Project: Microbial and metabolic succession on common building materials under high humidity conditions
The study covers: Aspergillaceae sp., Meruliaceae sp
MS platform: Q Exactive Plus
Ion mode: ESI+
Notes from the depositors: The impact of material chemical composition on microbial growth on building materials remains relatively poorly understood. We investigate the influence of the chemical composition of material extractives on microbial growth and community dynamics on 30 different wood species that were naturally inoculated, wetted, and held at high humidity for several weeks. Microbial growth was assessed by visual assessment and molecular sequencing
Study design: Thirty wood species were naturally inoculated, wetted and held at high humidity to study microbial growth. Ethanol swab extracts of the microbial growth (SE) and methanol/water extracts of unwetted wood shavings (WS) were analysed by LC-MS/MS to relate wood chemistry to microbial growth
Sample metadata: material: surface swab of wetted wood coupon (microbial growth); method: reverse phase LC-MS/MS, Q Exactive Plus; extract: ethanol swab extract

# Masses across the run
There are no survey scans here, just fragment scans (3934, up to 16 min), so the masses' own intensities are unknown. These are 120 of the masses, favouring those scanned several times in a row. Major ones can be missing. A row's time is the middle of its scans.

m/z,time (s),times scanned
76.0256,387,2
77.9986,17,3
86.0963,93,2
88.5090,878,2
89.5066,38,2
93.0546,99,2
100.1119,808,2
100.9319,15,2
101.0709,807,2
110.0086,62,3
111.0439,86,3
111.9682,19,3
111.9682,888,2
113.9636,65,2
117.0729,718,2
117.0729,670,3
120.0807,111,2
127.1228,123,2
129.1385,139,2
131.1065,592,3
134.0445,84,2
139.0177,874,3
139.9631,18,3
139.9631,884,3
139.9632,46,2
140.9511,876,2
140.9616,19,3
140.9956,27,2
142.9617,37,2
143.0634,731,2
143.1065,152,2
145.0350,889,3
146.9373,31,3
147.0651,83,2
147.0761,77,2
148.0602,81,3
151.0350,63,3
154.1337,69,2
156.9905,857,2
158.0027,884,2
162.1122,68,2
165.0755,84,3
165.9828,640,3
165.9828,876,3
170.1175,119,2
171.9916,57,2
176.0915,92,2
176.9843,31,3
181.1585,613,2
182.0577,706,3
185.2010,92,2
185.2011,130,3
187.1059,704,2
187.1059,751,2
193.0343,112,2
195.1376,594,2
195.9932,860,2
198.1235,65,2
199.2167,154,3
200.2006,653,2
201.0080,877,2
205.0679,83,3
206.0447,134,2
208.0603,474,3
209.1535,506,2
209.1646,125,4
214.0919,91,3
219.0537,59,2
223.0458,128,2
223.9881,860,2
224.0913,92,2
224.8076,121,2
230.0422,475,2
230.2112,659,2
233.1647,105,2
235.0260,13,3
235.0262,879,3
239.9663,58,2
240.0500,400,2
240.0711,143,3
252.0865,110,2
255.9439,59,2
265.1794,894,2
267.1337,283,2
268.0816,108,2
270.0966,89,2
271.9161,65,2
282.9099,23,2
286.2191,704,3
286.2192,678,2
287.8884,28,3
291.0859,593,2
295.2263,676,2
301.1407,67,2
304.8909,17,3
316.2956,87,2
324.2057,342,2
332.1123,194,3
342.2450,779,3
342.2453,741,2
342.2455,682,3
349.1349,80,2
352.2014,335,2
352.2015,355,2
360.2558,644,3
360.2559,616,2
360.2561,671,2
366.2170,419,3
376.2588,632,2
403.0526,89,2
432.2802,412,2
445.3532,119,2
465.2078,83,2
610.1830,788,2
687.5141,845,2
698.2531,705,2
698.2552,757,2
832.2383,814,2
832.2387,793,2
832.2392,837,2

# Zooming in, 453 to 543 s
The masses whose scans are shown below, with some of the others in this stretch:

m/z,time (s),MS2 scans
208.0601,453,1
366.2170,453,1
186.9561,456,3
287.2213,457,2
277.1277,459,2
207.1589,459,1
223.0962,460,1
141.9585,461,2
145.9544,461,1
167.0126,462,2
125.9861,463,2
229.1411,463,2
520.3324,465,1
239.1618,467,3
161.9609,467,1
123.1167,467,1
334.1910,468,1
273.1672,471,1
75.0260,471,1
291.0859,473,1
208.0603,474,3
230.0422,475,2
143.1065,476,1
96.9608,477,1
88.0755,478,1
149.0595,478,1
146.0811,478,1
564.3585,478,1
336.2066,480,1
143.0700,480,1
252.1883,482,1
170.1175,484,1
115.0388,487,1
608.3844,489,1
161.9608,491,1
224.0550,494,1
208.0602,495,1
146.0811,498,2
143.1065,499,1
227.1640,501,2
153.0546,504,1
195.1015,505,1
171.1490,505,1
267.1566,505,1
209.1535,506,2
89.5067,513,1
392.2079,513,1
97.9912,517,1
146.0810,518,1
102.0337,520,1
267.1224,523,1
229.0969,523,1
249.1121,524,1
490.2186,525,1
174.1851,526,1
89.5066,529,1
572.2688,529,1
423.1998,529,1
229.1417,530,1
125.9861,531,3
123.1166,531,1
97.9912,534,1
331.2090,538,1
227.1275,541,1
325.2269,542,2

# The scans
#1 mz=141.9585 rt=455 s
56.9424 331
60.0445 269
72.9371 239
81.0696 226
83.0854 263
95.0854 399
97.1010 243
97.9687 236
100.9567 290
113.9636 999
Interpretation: Reads as iron adduct ion (FeC3H4NO2+). (p = 0.97)

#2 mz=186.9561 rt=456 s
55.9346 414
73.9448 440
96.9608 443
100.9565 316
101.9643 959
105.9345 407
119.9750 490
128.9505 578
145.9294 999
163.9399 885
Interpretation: Likely inorganic or metal-containing ion. (p = 0.80)

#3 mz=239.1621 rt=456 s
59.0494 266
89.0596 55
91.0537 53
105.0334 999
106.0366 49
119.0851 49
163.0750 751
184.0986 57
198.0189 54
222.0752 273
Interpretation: Small ions: 91.0537 C7H7+, 89.0596 C4H9O2+, 59.0494 C3H7O+.

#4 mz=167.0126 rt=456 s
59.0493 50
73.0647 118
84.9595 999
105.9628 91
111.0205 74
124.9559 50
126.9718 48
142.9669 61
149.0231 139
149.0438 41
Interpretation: Small ions: 59.0493 C3H7O+.

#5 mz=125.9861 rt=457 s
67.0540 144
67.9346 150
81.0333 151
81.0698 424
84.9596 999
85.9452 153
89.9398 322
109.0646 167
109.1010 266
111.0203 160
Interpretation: Not annotated.

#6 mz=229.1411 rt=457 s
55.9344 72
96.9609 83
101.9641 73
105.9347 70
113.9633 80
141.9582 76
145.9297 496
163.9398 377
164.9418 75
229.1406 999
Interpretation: Composition C10H22NaO4+; not identified further. This ion alone may not settle the call.

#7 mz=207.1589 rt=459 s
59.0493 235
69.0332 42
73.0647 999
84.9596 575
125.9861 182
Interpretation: Peaks explained: 73.0647 C4H9O+, 69.0332 C4H5O+, 59.0493 C3H7O+. C10H23O4+; most likely C10H22O4 as [M+H]+. No structure assigned. (p = 0.96). Likely class: Organooxygen compounds.
Candidates for C10H22O4 [M+H]+, with the chance of each:
  COCC(C)OCC(C)OCC(C)O, p=0.35
  2-[2-(2-methoxypropoxy)propoxy]propan-1-ol, COC(C)COC(C)COC(C)CO, p=0.04
  none of these, p=0.61

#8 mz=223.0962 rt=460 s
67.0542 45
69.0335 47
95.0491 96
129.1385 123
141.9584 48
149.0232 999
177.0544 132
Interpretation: Assigned product ions: 177.0544 C10H9O3+, 149.0232 C8H5O3+, 95.0491 C6H7O+, 69.0335 C4H5O+. Likely Diethyl phthalate, CCOC(=O)c1ccccc1C(=O)OCC (C12H14O4, [M+H]+). (p = 0.77). Likely class: Benzene and substituted derivatives.
Candidates for C12H14O4 [M+H]+, with the chance of each:
  Diethyl phthalate, CCOC(=O)c1ccccc1C(=O)OCC, p=0.77
  none of these, p=0.23

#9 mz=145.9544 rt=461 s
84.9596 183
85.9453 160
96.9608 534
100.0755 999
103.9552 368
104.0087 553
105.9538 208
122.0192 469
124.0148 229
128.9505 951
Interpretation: Likely inorganic or metal-containing ion. (p = 0.80)

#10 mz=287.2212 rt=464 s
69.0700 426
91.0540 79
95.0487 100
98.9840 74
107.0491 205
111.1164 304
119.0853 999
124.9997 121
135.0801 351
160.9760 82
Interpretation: Fragment formulas: 135.0801 C9H11O+, 119.0853 C9H11+, 111.1164 C8H15+, 69.0700 C5H9+. Likely 2,2,4-Trimethyl-1,3-pentadienol diisobutyrate, CC(C)C(=O)OCC(C)(C)C(OC(=O)C(C)C)C(C)C (C16H30O4, [M+H]+). (p = 0.80).
Candidates for C16H30O4 [M+H]+, with the chance of each:
  2,2,4-Trimethyl-1,3-pentadienol diisobutyrate, CC(C)C(=O)OCC(C)(C)C(OC(=O)C(C)C)C(C)C, p=0.80
  none of these, p=0.20

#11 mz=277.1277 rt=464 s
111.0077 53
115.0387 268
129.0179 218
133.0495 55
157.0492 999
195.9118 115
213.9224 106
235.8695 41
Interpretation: Fragments: 157.0492 C7H9O4+, 133.0495 C5H9O4+, 129.0179 C5H5O4+, 115.0387 C5H7O3+. [M+H]+ of C12H20O7; best candidate, uncertain: Triethyl citrate, CCOC(=O)CC(O)(CC(=O)OCC)C(=O)OCC. (p = 0.62). Likely class: Carboxylic acids and derivatives.
Candidates for C12H20O7 [M+H]+, with the chance of each:
  Triethyl citrate, CCOC(=O)CC(O)(CC(=O)OCC)C(=O)OCC, p=0.62
  triethyl 1-hydroxypropane-1,2,3-tricarboxylate, CCOC(=O)CC(C(=O)OCC)C(O)C(=O)OCC, p=0.03
  2,5-diethoxy-3-ethoxycarbonyl-5-oxopentanoic acid, CCOC(=O)CC(C(=O)OCC)C(OCC)C(=O)O, p=0.03
  none of these, p=0.32

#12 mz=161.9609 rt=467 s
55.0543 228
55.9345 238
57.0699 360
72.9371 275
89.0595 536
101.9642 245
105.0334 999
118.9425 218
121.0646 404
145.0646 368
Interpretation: Unassigned.

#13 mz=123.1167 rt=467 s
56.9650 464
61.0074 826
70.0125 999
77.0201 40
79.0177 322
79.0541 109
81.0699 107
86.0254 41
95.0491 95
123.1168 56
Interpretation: Ion formula probably C9H15+. Possibly formed in the source. Some main peaks are unassigned, so the spectrum may be mixed.

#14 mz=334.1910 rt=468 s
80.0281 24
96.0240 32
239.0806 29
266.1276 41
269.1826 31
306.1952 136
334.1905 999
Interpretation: Fragments: 306.1952 C20H24N3+, 266.1276 C16H16N3O+. Ion formula probably C21H24N3O+. (p = 0.51)

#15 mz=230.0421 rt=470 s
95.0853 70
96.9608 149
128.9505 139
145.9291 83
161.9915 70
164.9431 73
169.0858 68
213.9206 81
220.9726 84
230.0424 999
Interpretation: Likely inorganic or metal-containing ion. This scan alone may not settle the call. (p = 0.78)

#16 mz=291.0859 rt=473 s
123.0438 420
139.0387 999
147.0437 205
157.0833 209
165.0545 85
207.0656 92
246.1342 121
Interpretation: Assigned product ions: 147.0437 C9H7O2+, 139.0387 C7H7O3+, 123.0438 C7H7O2+. [M+H]+ of epicatechin (C15H14O6); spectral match. Oc1cc(O)c2c(c1)OC(c1ccc(O)c(O)c1)C(O)C2 Alternative with the same formula: 3`,4,4`,5,7-Pentahydroxyflavan (Oc1cc(O)c2c(c1)OC(c1ccc(O)c(O)c1)CC2O). Class: Phenylpropanoids and polyketides > Flavonoids.

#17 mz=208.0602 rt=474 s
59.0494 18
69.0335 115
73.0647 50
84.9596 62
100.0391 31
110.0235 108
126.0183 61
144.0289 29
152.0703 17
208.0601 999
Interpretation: Peaks explained: 126.0183 C5H4NO3+, 110.0235 C5H4NO2+, 69.0335 C4H5O+. C10H10NO4+; most likely C10H9NO4 as [M+H]+. No structure assigned. (p = 0.76).
Candidates for C10H9NO4 [M+H]+, with the chance of each:
  Pyranonigrin S, CC=Cc1oc2c(c(=O)c1O)C(=O)NC2, p=0.41
  CC=Cc1oc2c(c(=O)c1O)NCC2=O, p=0.04
  none of these, p=0.55

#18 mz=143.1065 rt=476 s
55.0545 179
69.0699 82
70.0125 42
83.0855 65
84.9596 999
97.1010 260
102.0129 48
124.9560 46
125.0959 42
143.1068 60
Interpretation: Fragment formulas: 97.1010 C7H13+, 69.0699 C5H9+, 55.0545 C4H7+. C8H15O2+; most likely C8H14O2 as [M+H]+. No structure assigned. Some main peaks are unassigned, so the spectrum may be mixed.

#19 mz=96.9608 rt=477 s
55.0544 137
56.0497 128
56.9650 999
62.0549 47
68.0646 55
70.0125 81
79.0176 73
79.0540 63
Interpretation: No confident match or formula.

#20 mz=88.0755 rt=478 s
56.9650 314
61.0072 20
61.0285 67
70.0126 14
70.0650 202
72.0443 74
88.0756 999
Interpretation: Peaks explained: 72.0443 C3H6NO+, 70.0650 C4H8N+. C4H10NO+; most likely C4H9NO as [M+H]+. No structure assigned.

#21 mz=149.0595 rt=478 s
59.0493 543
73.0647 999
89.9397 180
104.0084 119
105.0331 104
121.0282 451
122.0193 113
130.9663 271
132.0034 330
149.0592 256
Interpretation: Assigned ions: 121.0282 C7H5O2+, 105.0331 C7H5O+. Composition C9H9O2+; not identified further.

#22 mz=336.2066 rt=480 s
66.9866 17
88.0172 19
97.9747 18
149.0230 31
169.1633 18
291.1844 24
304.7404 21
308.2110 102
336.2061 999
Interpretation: Peaks explained: 308.2110 C20H26N3+, 291.1844 C20H23N2+. Ion formula probably C21H26N3O+. (p = 0.51).
Candidates for C21H25N3O [M+H]+, with the chance of each:
  CC1(C)c2[nH]c3ccccc3c2CC23CN4CCCC4(CC21)C(=O)N3, p=0.46
  none of these, p=0.54

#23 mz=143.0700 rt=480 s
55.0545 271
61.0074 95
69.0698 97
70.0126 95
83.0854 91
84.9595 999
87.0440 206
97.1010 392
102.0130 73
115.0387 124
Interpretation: Fragment formulas: 115.0387 C5H7O3+, 87.0440 C4H7O2+, 69.0698 C5H9+, 55.0545 C4H7+. C7H11O3+; most likely C7H10O3 as [M+H]+. No structure assigned. Some main peaks are unassigned, so the spectrum may be mixed.

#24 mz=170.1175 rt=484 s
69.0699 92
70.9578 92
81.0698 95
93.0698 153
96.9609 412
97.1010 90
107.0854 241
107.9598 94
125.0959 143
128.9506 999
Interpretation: Assigned ions: 125.0959 C8H13O+, 107.0854 C8H11+, 93.0698 C7H9+, 81.0698 C6H9+. Ion formula probably C9H16NO2+. Some main peaks are unassigned, so the spectrum may be mixed.

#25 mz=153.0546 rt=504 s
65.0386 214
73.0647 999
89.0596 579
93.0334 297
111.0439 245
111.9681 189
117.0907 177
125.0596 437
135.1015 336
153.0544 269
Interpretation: Assigned ions: 125.0596 C7H9O2+, 111.0439 C6H7O2+, 93.0334 C6H5O+, 65.0386 C5H5+. C8H9O3+; most likely C8H8O3 as [M+H]+. No structure assigned.

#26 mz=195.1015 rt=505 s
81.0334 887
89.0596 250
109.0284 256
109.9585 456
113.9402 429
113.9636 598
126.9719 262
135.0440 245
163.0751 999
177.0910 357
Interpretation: Assigned product ions: 163.0751 C10H11O2+, 81.0334 C5H5O+. C11H15O3+; most likely C11H14O3 as [M+H]+. No structure assigned.

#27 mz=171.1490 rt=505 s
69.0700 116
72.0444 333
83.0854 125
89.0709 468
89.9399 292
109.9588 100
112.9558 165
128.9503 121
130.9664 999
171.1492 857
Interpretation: Assigned ions: 89.0709 C3H9N2O+, 83.0854 C6H11+, 72.0444 C3H6NO+, 69.0700 C5H9+. Composition C9H19N2O+; not identified further.

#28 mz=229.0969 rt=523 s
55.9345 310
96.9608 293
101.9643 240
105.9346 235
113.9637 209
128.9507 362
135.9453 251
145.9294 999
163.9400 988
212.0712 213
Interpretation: Losses from the precursor: NH3 to 212.0712.

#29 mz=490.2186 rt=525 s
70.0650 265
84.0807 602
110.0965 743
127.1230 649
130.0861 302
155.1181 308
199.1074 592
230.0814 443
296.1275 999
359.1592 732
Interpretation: Small ions: 155.1181 C8H15N2O+, 130.0861 C6H12NO2+, 127.1230 C7H15N2+, 110.0965 C7H12N+, 84.0807 C5H10N+.

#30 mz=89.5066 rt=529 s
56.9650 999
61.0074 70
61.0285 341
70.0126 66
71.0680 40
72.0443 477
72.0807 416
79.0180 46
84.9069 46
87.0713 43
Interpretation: Not annotated.

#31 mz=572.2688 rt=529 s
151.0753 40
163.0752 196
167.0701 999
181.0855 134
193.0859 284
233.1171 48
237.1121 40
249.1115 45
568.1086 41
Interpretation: Fragment formulas: 249.1115 C14H17O4+, 233.1171 C14H17O3+, 193.0859 C11H13O3+, 181.0855 C10H13O3+, 167.0701 C9H11O3+, 163.0752 C10H11O2+. Tentatively Ssioriside, COc1cc(CC(CO)C(COC2OCC(O)C(O)C2O)Cc2cc(OC)c(O)c(OC)c2)cc(OC)c1O or a related isomer (C27H38O12, [M+NH4]+). (p = 0.65) Likely class: Lignan glycosides.

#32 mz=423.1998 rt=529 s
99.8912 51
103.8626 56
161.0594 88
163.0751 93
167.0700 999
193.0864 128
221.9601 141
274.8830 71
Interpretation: [M+H]+ of C22H30O8; best candidate, uncertain: 5,5'-Dimethoxysecoisolariciresinol, COc1cc(CC(CO)C(CO)Cc2cc(OC)c(O)c(OC)c2)cc(OC)c1O. (p = 0.51). Likely class: Dibenzylbutane lignans.
Candidates for C22H30O8 [M+H]+, with the chance of each:
  5,5'-Dimethoxysecoisolariciresinol, COc1cc(CC(CO)C(CO)Cc2cc(OC)c(O)c(OC)c2)cc(OC)c1O, p=0.51
  COc1cc(CC(O)C(O)CC(O)CCc2cc(OC)c(O)c(OC)c2)ccc1O, p=0.04
  none of these, p=0.45

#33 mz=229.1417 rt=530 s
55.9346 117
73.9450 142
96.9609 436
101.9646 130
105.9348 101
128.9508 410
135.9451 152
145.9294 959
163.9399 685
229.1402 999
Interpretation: Likely inorganic or metal-containing ion. (p = 0.80)

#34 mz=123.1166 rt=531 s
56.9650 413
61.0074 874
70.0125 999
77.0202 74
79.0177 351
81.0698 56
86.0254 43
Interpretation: Ion formula probably C9H15+. Possibly formed in the source. Some main peaks are unassigned, so the spectrum may be mixed.

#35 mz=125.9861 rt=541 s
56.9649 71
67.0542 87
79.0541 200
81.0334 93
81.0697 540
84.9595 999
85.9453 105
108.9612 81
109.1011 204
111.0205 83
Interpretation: No annotation.

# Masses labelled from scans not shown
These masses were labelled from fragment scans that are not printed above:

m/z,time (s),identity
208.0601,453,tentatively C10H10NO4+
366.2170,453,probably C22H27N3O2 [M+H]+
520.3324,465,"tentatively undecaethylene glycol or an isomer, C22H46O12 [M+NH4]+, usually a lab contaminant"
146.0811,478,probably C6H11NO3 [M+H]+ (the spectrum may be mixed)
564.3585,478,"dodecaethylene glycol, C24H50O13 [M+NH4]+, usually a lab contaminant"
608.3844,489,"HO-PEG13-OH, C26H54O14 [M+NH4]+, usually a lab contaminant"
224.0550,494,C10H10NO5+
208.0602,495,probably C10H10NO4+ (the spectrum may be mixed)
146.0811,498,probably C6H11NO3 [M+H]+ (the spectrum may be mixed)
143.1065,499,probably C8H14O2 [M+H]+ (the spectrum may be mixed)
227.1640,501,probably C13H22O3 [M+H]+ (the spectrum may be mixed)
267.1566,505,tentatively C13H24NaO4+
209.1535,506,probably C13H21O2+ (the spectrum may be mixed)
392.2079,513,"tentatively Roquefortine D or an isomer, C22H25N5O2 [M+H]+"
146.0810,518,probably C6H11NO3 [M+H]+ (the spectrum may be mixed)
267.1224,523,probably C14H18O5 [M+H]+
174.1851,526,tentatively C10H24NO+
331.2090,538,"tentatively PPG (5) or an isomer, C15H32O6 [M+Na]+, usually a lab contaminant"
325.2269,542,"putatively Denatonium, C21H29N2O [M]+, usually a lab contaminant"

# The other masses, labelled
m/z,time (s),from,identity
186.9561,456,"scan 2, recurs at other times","probably an inorganic or metal-containing ion (perhaps background, or a peak's tail)"
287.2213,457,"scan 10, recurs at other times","likely 2,2,4-Trimethyl-1,3-pentadienol diisobutyrate, C16H30O4 [M+H]+, usually a lab contaminant (perhaps background, or a peak's tail)"
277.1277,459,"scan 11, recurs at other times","tentatively Triethyl citrate, C12H20O7 [M+H]+, usually a lab contaminant (perhaps background, or a peak's tail)"
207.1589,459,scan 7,probably C10H22O4 [M+H]+
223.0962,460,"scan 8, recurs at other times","likely Diethyl phthalate, C12H14O4 [M+H]+, usually a lab contaminant (perhaps background, or a peak's tail)"
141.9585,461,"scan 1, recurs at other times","probably an iron adduct ion (perhaps background, or a peak's tail)"
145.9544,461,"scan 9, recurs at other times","probably an inorganic or metal-containing ion (perhaps background, or a peak's tail)"
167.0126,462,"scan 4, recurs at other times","unassigned (perhaps background, or a peak's tail)"
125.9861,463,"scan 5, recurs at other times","unassigned (perhaps background, or a peak's tail)"
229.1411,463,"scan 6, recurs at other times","probably C10H22NaO4+ (perhaps background, or a peak's tail)"
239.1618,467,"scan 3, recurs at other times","unassigned (perhaps background, or a peak's tail)"
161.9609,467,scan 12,unassigned
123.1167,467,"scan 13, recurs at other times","tentatively C9H15+ (the spectrum may be mixed) (perhaps background, or a peak's tail)"
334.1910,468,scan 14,tentatively C21H24N3O+
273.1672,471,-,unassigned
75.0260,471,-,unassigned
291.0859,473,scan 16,"putatively epicatechin or an isomer, C15H14O6 [M+H]+"
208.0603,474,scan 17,probably C10H9NO4 [M+H]+
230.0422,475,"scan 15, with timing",probably [M+Na]+ of the molecule that gives 208.0603 (C10H9NO4)
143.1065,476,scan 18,probably C8H14O2 [M+H]+ (the spectrum may be mixed)
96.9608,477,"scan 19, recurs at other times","unassigned (perhaps background, or a peak's tail)"
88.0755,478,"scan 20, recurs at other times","probably C4H9NO [M+H]+ (perhaps background, or a peak's tail)"
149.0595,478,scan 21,probably C9H9O2+
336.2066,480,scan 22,tentatively C21H26N3O+
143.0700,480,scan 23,probably C7H10O3 [M+H]+ (the spectrum may be mixed)
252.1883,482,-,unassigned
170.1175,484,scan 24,tentatively C9H16NO2+ (the spectrum may be mixed)
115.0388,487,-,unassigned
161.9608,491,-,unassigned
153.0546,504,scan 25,probably C8H8O3 [M+H]+
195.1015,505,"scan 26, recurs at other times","probably C11H14O3 [M+H]+ (perhaps background, or a peak's tail)"
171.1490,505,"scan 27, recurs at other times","probably C9H19N2O+ (perhaps background, or a peak's tail)"
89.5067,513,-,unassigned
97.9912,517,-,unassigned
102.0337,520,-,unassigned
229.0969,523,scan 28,unassigned
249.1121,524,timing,probably [M+H-H2O]+ of the molecule that gives 267.1224 (C14H18O5)
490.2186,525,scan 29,unassigned
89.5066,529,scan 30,unassigned
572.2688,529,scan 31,"tentatively Ssioriside or an isomer, C27H38O12 [M+NH4]+"
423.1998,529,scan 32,"tentatively 5,5'-Dimethoxysecoisolariciresinol, C22H30O8 [M+H]+"
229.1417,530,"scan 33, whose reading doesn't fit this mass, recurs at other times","unassigned (perhaps background, or a peak's tail)"
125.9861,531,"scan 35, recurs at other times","unassigned (perhaps background, or a peak's tail)"
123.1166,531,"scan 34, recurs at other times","tentatively C9H15+ (the spectrum may be mixed) (perhaps background, or a peak's tail)"
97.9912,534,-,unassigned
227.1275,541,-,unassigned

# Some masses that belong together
- At 474 s, 2 masses probably come from one molecule, C10H9NO4: 208.0603 [M+H]+ and 230.0422 [M+Na]+.
- At 523 s, 2 masses probably come from one molecule, C14H18O5: 267.1224 [M+H]+ and 249.1121 [M+H-H2O]+.